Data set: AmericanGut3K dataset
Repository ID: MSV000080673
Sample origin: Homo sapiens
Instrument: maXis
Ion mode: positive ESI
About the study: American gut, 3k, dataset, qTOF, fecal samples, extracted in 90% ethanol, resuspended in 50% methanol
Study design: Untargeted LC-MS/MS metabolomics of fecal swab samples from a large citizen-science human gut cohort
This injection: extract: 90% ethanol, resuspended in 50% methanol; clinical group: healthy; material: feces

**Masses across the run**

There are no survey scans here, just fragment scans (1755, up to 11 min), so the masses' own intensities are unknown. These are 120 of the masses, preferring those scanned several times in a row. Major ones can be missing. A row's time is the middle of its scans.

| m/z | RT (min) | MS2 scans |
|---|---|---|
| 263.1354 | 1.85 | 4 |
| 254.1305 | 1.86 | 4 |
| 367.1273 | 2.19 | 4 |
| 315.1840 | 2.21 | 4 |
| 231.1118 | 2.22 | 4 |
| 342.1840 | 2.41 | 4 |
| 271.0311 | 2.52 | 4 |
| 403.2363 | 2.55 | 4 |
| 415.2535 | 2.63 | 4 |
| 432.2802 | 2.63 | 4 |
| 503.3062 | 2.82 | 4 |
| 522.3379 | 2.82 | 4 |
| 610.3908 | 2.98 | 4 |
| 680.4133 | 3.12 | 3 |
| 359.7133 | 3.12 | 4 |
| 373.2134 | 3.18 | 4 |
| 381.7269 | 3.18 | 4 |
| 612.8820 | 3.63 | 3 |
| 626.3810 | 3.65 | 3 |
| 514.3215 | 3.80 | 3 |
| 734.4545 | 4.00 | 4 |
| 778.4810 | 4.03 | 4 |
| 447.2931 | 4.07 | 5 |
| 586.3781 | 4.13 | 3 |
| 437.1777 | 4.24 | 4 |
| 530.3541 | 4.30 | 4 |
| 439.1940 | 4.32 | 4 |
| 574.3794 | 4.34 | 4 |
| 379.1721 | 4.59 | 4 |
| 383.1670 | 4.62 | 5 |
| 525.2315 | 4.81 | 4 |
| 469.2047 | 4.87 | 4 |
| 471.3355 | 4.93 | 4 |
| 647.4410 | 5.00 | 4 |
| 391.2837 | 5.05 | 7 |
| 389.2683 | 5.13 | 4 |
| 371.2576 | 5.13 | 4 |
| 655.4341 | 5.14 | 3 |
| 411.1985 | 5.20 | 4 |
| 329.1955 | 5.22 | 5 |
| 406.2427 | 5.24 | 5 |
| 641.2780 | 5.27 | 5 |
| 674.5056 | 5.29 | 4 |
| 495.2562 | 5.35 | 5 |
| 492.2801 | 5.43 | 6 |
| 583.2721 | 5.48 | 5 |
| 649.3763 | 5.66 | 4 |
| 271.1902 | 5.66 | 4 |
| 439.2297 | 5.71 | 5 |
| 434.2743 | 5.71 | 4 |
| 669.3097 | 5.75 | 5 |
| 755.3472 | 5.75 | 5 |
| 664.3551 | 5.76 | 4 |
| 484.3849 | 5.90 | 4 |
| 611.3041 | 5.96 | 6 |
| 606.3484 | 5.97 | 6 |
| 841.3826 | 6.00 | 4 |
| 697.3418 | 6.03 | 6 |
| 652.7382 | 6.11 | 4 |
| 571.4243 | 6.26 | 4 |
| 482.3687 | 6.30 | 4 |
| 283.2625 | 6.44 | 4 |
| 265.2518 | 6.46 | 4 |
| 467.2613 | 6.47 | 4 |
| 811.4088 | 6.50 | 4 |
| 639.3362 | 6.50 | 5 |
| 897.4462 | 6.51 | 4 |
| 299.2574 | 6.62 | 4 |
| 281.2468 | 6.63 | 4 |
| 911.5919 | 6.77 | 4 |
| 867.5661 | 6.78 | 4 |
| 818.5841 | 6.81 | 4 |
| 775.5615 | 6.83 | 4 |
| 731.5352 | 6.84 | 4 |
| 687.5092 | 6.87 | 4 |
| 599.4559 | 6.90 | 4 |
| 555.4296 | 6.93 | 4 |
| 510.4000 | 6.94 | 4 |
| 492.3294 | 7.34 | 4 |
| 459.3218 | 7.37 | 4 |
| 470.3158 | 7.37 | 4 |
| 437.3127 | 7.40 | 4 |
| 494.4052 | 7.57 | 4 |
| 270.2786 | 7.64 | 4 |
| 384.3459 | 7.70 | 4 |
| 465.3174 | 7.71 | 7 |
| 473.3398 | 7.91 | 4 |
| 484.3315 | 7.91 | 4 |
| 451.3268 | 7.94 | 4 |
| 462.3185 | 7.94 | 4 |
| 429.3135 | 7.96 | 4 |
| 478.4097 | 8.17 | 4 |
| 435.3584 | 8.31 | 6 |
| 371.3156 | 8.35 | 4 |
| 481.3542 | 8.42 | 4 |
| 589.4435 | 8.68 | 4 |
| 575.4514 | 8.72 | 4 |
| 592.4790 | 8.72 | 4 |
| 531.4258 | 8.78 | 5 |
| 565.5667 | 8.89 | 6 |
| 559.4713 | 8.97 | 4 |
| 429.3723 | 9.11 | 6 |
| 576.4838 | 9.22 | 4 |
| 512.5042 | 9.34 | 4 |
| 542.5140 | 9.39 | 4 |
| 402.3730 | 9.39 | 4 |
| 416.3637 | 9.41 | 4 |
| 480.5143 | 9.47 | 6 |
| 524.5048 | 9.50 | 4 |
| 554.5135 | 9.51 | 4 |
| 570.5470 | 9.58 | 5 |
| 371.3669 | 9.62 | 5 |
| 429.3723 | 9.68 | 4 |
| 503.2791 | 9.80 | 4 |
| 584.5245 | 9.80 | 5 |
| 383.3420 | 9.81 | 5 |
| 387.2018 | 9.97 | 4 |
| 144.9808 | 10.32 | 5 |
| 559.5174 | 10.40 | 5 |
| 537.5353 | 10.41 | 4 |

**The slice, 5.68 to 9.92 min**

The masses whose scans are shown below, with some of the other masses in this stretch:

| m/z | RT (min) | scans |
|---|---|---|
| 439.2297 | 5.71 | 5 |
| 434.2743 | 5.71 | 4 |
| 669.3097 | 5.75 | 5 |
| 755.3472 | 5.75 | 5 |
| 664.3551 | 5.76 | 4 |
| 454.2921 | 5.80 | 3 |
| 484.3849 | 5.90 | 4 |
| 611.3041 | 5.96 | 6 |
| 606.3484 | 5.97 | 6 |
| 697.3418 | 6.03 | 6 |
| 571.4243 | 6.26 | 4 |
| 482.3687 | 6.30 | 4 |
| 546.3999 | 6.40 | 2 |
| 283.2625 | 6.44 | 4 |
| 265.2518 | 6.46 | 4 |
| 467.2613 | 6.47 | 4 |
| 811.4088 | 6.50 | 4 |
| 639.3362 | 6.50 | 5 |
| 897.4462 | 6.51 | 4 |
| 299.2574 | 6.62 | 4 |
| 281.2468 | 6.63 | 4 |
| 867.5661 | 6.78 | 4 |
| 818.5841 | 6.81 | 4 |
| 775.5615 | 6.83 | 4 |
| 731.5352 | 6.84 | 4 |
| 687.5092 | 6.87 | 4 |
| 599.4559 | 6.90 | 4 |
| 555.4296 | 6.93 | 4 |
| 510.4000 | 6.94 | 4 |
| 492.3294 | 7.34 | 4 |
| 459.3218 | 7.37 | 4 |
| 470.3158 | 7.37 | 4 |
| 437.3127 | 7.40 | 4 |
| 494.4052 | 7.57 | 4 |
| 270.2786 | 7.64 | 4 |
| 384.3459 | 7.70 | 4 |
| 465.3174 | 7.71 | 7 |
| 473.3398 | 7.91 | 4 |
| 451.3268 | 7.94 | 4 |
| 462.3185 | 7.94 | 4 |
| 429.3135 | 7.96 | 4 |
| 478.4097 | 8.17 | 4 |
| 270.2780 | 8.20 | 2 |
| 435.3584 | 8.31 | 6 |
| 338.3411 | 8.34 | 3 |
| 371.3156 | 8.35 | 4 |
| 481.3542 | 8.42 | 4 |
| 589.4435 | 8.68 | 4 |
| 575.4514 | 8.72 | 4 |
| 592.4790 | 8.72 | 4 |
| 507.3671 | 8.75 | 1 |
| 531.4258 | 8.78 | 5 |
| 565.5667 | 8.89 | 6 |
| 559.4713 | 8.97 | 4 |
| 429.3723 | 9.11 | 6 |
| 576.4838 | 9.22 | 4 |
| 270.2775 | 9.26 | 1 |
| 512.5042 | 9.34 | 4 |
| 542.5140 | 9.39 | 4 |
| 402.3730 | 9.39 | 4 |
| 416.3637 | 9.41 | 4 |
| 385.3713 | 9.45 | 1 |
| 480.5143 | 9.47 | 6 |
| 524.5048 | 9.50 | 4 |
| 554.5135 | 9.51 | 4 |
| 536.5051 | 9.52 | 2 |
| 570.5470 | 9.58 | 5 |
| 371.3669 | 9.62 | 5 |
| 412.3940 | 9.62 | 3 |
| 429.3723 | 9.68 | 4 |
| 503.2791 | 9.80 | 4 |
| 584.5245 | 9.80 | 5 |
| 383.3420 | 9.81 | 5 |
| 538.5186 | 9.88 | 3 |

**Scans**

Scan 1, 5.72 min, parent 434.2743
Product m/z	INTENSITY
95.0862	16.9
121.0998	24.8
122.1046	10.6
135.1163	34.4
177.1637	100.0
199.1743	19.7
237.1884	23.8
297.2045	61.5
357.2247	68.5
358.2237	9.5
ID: Fragment formulas: 357.2247 C19H33O6+, 297.2045 C17H29O4+, 177.1637 C13H21+, 135.1163 C10H15+. Likely formula C21H36O8 ([M+NH4]+, ion C21H40NO8+). (p = 0.96). Class: Carboxylic acids and derivatives.
Structure candidates for C21H36O8 [M+NH4]+, most likely first:
[7-acetyloxy-4,4-bis(3-acetyloxypropyl)heptyl] acetate, CC(=O)OCCCC(CCCOC(C)=O)(CCCOC(C)=O)CCCOC(C)=O 0.07
[(2S,3S,4R)-2,3,4-triacetyloxytridecyl] acetate, CCCCCCCCCC(OC(C)=O)C(OC(C)=O)C(COC(C)=O)OC(C)=O 0.05
other 0.88

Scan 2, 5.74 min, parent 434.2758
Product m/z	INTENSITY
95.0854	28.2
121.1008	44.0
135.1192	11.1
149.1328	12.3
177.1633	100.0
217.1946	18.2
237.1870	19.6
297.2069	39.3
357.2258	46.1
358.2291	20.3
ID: Fragments: 357.2258 C19H33O6+, 177.1633 C13H21+, 121.1008 C9H13+. Likely formula C21H36O8 ([M+NH4]+, ion C21H40NO8+). (p = 0.96). Class: Carboxylic acids and derivatives.
Structure candidates for C21H36O8 [M+NH4]+, most likely first:
[7-acetyloxy-4,4-bis(3-acetyloxypropyl)heptyl] acetate, CC(=O)OCCCC(CCCOC(C)=O)(CCCOC(C)=O)CCCOC(C)=O 0.07
[(2S,3S,4R)-2,3,4-triacetyloxytridecyl] acetate, CCCCCCCCCC(OC(C)=O)C(OC(C)=O)C(COC(C)=O)OC(C)=O 0.05
other 0.88

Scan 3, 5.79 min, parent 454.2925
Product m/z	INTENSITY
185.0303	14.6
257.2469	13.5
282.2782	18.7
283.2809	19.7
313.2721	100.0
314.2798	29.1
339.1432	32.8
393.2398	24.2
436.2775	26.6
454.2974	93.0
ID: Fragment formulas: 393.2398 C19H38O6P+, 313.2721 C19H37O3+, 282.2782 C18H36NO+, 257.2469 C16H33O2+. LPE 16:0, C21H44NO7P, [M+H]+; lysophosphatidylethanolamine by its class-specific fragments.

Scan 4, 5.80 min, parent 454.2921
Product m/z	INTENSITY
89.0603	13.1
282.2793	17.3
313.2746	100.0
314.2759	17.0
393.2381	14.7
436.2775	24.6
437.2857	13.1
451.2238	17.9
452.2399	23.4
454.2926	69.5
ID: Assigned product ions: 393.2381 C19H38O6P+, 313.2746 C19H37O3+, 282.2793 C18H36NO+, 89.0603 C4H9O2+. Fragments are those of a lysophosphatidylethanolamine. Mass fits LPE 16:0, C21H44NO7P, as [M+H]+.

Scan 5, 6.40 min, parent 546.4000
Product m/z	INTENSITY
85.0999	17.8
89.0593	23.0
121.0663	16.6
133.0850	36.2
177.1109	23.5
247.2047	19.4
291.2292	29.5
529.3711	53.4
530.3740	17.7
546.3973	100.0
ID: Fragments: 529.3711 C29H53O8+, 247.2047 C17H27O+, 85.0999 C6H13+. Likely formula C29H52O8 ([M+NH4]+, ion C29H56NO8+). (p = 0.99).
Structure candidates for C29H52O8 [M+NH4]+, most likely first:
CCCCCCCCCc1ccc(OCCOCCOCCOCCOCCOCCOCCO)cc1 0.42
CCCCCCC(C)(C)c1ccc(OCCOCCOCCOCCOCCOCCOCCO)cc1 0.22
CCCCCCCCCc1ccccc1OCCOCCOCCOCCOCCOCCOCCO 0.04
other 0.32

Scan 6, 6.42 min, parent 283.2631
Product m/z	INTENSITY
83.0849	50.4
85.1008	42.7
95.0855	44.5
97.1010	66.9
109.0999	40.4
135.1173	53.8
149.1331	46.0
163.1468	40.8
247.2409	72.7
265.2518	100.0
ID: Fragment formulas: 265.2518 C18H33O+, 247.2409 C18H31+. The ion is C18H35O2+. (p = 1.00)

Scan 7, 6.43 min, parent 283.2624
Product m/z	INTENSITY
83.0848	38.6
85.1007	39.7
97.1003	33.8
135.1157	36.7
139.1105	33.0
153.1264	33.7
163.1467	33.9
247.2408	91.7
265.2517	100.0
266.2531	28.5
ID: Fragment formulas: 265.2517 C18H33O+, 247.2408 C18H31+. The ion is C18H35O2+. (p = 1.00)

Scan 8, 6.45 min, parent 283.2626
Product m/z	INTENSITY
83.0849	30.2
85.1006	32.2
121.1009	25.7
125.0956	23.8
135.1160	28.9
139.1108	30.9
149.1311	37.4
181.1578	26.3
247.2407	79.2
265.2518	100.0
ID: The ion is C18H35O2+. (p = 1.00)

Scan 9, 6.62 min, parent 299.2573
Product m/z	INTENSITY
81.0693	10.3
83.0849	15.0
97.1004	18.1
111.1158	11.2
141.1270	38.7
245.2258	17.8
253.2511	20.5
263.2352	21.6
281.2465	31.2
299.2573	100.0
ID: Fragments: 281.2465 C18H33O2+, 263.2352 C18H31O+, 253.2511 C17H33O+, 245.2258 C18H29+, 141.1270 C9H17O+, 97.1004 C7H13+. The ion is C18H35O3+. (p = 1.00)

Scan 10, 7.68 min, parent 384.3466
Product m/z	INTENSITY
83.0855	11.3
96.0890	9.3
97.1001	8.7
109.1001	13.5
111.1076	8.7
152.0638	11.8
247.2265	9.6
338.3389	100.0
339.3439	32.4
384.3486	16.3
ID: Peaks explained: 338.3389 C22H44NO+, 247.2265 C14H31O3+, 109.1001 C8H13+, 97.1001 C7H13+, 83.0855 C6H11+. The ion is C23H46NO3+. (p = 0.98).
Structure candidates for C23H45NO3 [M+H]+, most likely first:
2-amino-8-oxotricosanoic acid, CCCCCCCCCCCCCCCC(=O)CCCCCC(N)C(=O)O 0.10
other 0.90

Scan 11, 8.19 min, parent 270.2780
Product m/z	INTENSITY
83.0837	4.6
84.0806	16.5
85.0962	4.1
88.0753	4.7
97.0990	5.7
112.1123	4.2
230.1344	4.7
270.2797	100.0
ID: Peaks explained: 112.1123 C7H14N+, 88.0753 C4H10NO+, 84.0806 C5H10N+. The ion is C17H36NO+. (p = 0.93).
Structure candidates for C17H35NO [M+H]+, most likely first:
Capsi-amide, CC(=O)NCCCCCCCCCCCCC(C)C 0.26
other 0.74

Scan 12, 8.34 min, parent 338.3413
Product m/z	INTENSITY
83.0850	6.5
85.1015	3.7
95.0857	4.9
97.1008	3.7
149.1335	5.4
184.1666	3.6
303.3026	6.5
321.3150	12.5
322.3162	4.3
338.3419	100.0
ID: Assigned product ions: 321.3150 C22H41O+, 303.3026 C22H39+, 95.0857 C7H11+, 83.0850 C6H11+. Likely formula C22H43NO ([M+H]+, ion C22H44NO+). (p = 0.95) Class: Fatty Acyls.

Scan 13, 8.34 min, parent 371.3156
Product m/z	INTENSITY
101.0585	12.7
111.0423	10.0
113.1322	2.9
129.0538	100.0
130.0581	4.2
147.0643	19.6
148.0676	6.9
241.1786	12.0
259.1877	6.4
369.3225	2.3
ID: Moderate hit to Di(2-ethylhexyl) adipate, C(OC(=O)CCCCC(=O)OCC(CC)CCCC)C(CC)CCCC; C22H42O4 as [M+H]+. The formula is firmer than the structure. Compound class: Lipids and lipid-like molecules > Fatty Acyls.

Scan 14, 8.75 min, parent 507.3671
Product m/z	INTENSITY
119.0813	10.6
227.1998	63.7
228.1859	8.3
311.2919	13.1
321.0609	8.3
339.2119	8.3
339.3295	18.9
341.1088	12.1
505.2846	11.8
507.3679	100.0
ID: Unknown.

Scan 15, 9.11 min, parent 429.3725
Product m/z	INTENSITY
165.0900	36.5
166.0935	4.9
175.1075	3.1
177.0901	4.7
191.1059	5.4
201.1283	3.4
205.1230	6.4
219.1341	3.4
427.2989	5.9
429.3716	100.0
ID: Assigned product ions: 205.1230 C13H17O2+, 165.0900 C10H13O2+. The ion is C29H49O2+. (p = 0.99)

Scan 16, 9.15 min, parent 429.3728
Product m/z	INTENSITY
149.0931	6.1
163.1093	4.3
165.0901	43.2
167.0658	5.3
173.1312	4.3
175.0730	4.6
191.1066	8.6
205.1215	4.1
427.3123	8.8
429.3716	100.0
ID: Assigned ions: 205.1215 C13H17O2+, 191.1066 C12H15O2+, 173.1312 C13H17+, 165.0901 C10H13O2+. The ion is C29H49O2+. (p = 0.98)

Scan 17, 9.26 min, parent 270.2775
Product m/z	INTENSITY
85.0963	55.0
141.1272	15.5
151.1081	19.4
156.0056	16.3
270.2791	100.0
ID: Best ion formula, uncertain: C17H36NO+. A better scan would help confirm this.

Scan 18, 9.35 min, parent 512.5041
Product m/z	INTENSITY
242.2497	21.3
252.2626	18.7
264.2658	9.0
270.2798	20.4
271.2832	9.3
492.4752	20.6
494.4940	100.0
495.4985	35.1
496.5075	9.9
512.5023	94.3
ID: Likely formula C32H65NO3 ([M+H]+, ion C32H66NO3+). (p = 0.96) Class: Sphingolipids.

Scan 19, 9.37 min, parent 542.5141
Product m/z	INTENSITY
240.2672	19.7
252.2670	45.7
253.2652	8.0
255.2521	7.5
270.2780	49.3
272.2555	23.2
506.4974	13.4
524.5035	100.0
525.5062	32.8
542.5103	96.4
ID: Fragment formulas: 524.5035 C33H66NO3+, 270.2780 C17H36NO+, 252.2670 C17H34N+, 240.2672 C16H34N+. Likely formula C33H67NO4 ([M+H]+, ion C33H68NO4+). (p = 0.96)

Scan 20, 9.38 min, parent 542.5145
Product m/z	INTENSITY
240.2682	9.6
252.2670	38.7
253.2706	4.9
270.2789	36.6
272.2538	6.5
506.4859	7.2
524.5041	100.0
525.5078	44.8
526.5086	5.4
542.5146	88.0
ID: Peaks explained: 524.5041 C33H66NO3+, 270.2789 C17H36NO+, 252.2670 C17H34N+. Likely formula C33H67NO4 ([M+H]+, ion C33H68NO4+). (p = 0.98) Class: Sphingolipids.

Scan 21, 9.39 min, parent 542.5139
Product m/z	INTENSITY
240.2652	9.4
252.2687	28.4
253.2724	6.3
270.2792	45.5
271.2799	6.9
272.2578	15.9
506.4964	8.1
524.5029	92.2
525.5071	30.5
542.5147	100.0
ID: Fragment formulas: 524.5029 C33H66NO3+, 270.2792 C17H36NO+, 252.2687 C17H34N+. Likely formula C33H67NO4 ([M+H]+, ion C33H68NO4+). (p = 0.98) Class: Sphingolipids.

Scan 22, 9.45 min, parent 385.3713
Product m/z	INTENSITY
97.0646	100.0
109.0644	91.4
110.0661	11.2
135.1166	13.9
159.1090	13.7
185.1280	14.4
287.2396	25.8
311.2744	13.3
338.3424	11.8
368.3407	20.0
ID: Low-mass fragments fit 135.1166 C10H15+.

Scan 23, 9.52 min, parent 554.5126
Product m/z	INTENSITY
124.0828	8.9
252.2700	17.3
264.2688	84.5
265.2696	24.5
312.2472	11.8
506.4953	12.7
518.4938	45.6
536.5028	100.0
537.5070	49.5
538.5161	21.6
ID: Fragments: 536.5028 C34H66NO3+, 264.2688 C18H34N+. Likely formula C34H67NO4 ([M+H]+, ion C34H68NO4+). (p = 0.95) Class: Organooxygen compounds.

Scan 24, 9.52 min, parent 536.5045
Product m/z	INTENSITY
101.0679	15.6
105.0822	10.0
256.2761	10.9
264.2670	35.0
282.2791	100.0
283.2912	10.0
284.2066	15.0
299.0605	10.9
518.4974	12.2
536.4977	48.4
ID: Appears at about the same time as scan 23, and together they fit one molecule, C34H67NO4, as [M+H]+ there and [M+H-H2O]+ here. From this scan alone: Assigned ions: 282.2791 C18H36NO+, 264.2670 C18H34N+. Fragments are those of a ceramide. Mass fits Cer 18:1;O2/16:1, C34H65NO3, as [M+H]+.

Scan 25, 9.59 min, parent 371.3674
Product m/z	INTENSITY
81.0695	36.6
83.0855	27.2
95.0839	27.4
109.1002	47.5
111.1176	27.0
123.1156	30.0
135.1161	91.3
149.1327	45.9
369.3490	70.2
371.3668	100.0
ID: The ion is C27H47+. (p = 1.00)

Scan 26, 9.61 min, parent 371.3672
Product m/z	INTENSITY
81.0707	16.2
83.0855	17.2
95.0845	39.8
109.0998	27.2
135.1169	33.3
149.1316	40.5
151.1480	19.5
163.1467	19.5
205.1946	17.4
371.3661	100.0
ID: Assigned ions: 205.1946 C15H25+, 151.1480 C11H19+, 149.1316 C11H17+, 135.1169 C10H15+, 95.0845 C7H11+, 83.0855 C6H11+. The ion is C27H47+. (p = 1.00)

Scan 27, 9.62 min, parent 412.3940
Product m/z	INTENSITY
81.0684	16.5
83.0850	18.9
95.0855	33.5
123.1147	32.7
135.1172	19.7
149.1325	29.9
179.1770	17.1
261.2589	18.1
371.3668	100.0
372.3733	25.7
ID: Peaks explained: 371.3668 C27H47+, 149.1325 C11H17+, 135.1172 C10H15+, 95.0855 C7H11+. The ion is C29H50N+. (p = 0.91) Class: Steroids and steroid derivatives.

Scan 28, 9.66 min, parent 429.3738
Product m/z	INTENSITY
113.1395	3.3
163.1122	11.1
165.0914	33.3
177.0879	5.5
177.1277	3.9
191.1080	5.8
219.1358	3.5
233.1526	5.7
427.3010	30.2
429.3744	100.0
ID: Assigned product ions: 165.0914 C10H13O2+, 163.1122 C11H15O+. The ion is C29H49O2+. (p = 0.92)

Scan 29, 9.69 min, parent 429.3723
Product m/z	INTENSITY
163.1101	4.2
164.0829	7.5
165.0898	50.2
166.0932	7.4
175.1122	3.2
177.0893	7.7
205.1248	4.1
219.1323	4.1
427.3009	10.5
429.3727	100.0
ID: Fragments: 175.1122 C12H15O+, 165.0898 C10H13O2+. The ion is C29H49O2+. (p = 0.99)

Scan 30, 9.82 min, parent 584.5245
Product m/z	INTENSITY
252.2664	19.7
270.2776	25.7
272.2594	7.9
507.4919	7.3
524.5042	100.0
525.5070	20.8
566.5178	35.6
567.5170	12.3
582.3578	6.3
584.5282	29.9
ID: Assigned ions: 524.5042 C33H66NO3+, 270.2776 C17H36NO+, 252.2664 C17H34N+. Likely formula C35H69NO5 ([M+H]+, ion C35H70NO5+). (p = 0.95)

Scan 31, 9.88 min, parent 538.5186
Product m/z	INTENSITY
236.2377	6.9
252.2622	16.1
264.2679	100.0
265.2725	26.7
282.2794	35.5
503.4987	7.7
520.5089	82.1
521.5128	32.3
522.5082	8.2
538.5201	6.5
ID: Assigned ions: 520.5089 C34H66NO2+, 264.2679 C18H34N+. [M+H]+ of Cer 18:1;O2/16:0, C34H67NO3 (rule-based lipid annotation). Double-bond positions are not determined.

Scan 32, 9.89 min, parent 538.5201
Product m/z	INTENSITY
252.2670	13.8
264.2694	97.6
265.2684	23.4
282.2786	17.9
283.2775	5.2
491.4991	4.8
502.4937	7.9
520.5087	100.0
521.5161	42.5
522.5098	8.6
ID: Fragment formulas: 520.5087 C34H66NO2+, 282.2786 C18H36NO+, 264.2694 C18H34N+, 252.2670 C17H34N+. Level 3: Cer 18:1;O2/16:0 | C34H67NO3 | [M+H]+.

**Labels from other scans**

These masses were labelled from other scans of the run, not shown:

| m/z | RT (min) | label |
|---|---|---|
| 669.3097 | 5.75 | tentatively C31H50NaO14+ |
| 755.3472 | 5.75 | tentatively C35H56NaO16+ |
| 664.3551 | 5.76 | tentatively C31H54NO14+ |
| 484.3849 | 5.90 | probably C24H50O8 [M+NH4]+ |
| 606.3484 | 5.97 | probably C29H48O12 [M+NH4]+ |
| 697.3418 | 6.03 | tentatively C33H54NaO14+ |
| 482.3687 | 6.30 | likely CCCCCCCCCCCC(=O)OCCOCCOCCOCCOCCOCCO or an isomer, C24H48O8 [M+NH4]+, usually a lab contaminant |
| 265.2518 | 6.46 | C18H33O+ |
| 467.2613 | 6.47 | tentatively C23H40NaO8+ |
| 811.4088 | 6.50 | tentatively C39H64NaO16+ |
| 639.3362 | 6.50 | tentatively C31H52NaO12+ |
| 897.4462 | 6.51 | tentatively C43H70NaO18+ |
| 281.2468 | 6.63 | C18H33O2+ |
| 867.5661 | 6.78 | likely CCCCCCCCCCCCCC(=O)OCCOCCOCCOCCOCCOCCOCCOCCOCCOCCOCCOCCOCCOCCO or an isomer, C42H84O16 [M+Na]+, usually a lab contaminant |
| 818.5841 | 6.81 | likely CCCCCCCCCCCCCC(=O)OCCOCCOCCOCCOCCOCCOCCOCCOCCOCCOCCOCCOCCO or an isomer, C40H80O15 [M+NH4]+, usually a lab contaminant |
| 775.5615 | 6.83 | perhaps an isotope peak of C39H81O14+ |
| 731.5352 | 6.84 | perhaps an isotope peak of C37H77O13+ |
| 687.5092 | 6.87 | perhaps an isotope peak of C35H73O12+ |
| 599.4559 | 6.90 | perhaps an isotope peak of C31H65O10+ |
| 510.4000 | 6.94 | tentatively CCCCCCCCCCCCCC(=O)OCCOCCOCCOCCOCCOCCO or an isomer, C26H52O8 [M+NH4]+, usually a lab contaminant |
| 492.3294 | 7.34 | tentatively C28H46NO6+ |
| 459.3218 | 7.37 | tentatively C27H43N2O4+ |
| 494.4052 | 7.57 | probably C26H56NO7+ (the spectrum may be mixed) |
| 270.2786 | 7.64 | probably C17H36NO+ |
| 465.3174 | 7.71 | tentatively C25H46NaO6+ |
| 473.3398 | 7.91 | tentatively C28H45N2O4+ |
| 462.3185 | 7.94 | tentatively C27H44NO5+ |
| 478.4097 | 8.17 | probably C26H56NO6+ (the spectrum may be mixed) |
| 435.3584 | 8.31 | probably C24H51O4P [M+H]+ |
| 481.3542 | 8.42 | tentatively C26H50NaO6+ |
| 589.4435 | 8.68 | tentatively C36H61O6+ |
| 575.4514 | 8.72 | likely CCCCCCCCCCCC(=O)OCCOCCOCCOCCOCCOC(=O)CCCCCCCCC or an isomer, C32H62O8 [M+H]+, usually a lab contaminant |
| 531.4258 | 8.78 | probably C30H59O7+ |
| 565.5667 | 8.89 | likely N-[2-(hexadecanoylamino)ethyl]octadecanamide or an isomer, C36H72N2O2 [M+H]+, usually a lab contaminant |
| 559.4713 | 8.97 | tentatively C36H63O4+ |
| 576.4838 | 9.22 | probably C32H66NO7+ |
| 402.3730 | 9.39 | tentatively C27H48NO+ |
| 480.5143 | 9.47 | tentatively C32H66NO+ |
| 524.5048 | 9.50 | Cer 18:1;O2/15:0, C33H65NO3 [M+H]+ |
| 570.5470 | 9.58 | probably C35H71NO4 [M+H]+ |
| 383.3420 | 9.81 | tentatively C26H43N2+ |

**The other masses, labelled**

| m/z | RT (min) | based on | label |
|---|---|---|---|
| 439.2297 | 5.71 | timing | probably [M+Na]+ of the molecule that gives 434.2743 (C21H36O8) |
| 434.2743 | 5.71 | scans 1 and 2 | probably C21H36O8 [M+NH4]+ |
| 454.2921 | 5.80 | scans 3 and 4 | LPE 16:0, C21H44NO7P [M+H]+ |
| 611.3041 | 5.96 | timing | probably [M+Na]+ of the molecule that gives 606.3484 (C29H48O12) |
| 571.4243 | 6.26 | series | likely an ethoxylated polymer, one of a series with steps of C2H4O |
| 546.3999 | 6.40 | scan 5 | probably C29H52O8 [M+NH4]+, in a PEG-type series, so probably a contaminant |
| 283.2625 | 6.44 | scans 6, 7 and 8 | C18H35O2+ |
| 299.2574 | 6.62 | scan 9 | C18H35O3+ |
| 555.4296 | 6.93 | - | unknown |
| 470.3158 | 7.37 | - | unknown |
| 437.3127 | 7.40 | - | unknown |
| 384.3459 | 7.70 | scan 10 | C23H46NO3+ |
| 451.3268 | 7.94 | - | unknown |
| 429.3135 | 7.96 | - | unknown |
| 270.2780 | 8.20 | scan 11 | C17H36NO+ |
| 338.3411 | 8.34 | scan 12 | probably C22H43NO [M+H]+ |
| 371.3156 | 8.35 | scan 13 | tentatively Di(2-ethylhexyl) adipate or an isomer, C22H42O4 [M+H]+, usually a lab contaminant |
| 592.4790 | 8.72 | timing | probably [M+NH4]+ of the molecule that gives 575.4514 (C32H62O8), usually a lab contaminant |
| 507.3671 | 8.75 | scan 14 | unknown |
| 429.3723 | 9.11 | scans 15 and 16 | C29H49O2+ |
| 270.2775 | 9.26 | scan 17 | tentatively C17H36NO+ |
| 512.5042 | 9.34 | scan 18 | probably C32H65NO3 [M+H]+ |
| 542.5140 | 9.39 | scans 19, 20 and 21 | probably C33H67NO4 [M+H]+ |
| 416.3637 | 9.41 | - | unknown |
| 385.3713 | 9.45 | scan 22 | unknown |
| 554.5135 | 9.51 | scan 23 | probably C34H67NO4 [M+H]+ |
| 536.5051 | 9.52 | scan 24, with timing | Cer 18:1;O2/16:1, C34H65NO3 [M+H]+, though it may just be [M+H-H2O]+ of the molecule that gives 554.5135 (C34H67NO4) |
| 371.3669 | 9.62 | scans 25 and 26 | C27H47+ |
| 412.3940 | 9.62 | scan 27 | C29H50N+ |
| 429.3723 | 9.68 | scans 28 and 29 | C29H49O2+ |
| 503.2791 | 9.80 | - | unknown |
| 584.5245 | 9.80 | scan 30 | probably C35H69NO5 [M+H]+ |
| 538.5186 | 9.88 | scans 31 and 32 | Cer 18:1;O2/16:0, C34H67NO3 [M+H]+ |

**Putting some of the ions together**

- At 5.71 min, 2 masses probably come from one molecule, C21H36O8: 434.2743 [M+NH4]+ and 439.2297 [M+Na]+.
- At 5.97 min, 2 masses probably come from one molecule, C29H48O12: 606.3484 [M+NH4]+ and 611.3041 [M+Na]+.
- At 8.72 min, 2 masses probably come from one molecule, likely CCCCCCCCCCCC(=O)OCCOCCOCCOCCOCCOC(=O)CCCCCCCCC or an isomer (C32H62O8), usually a lab contaminant: 575.4514 [M+H]+ and 592.4790 [M+NH4]+.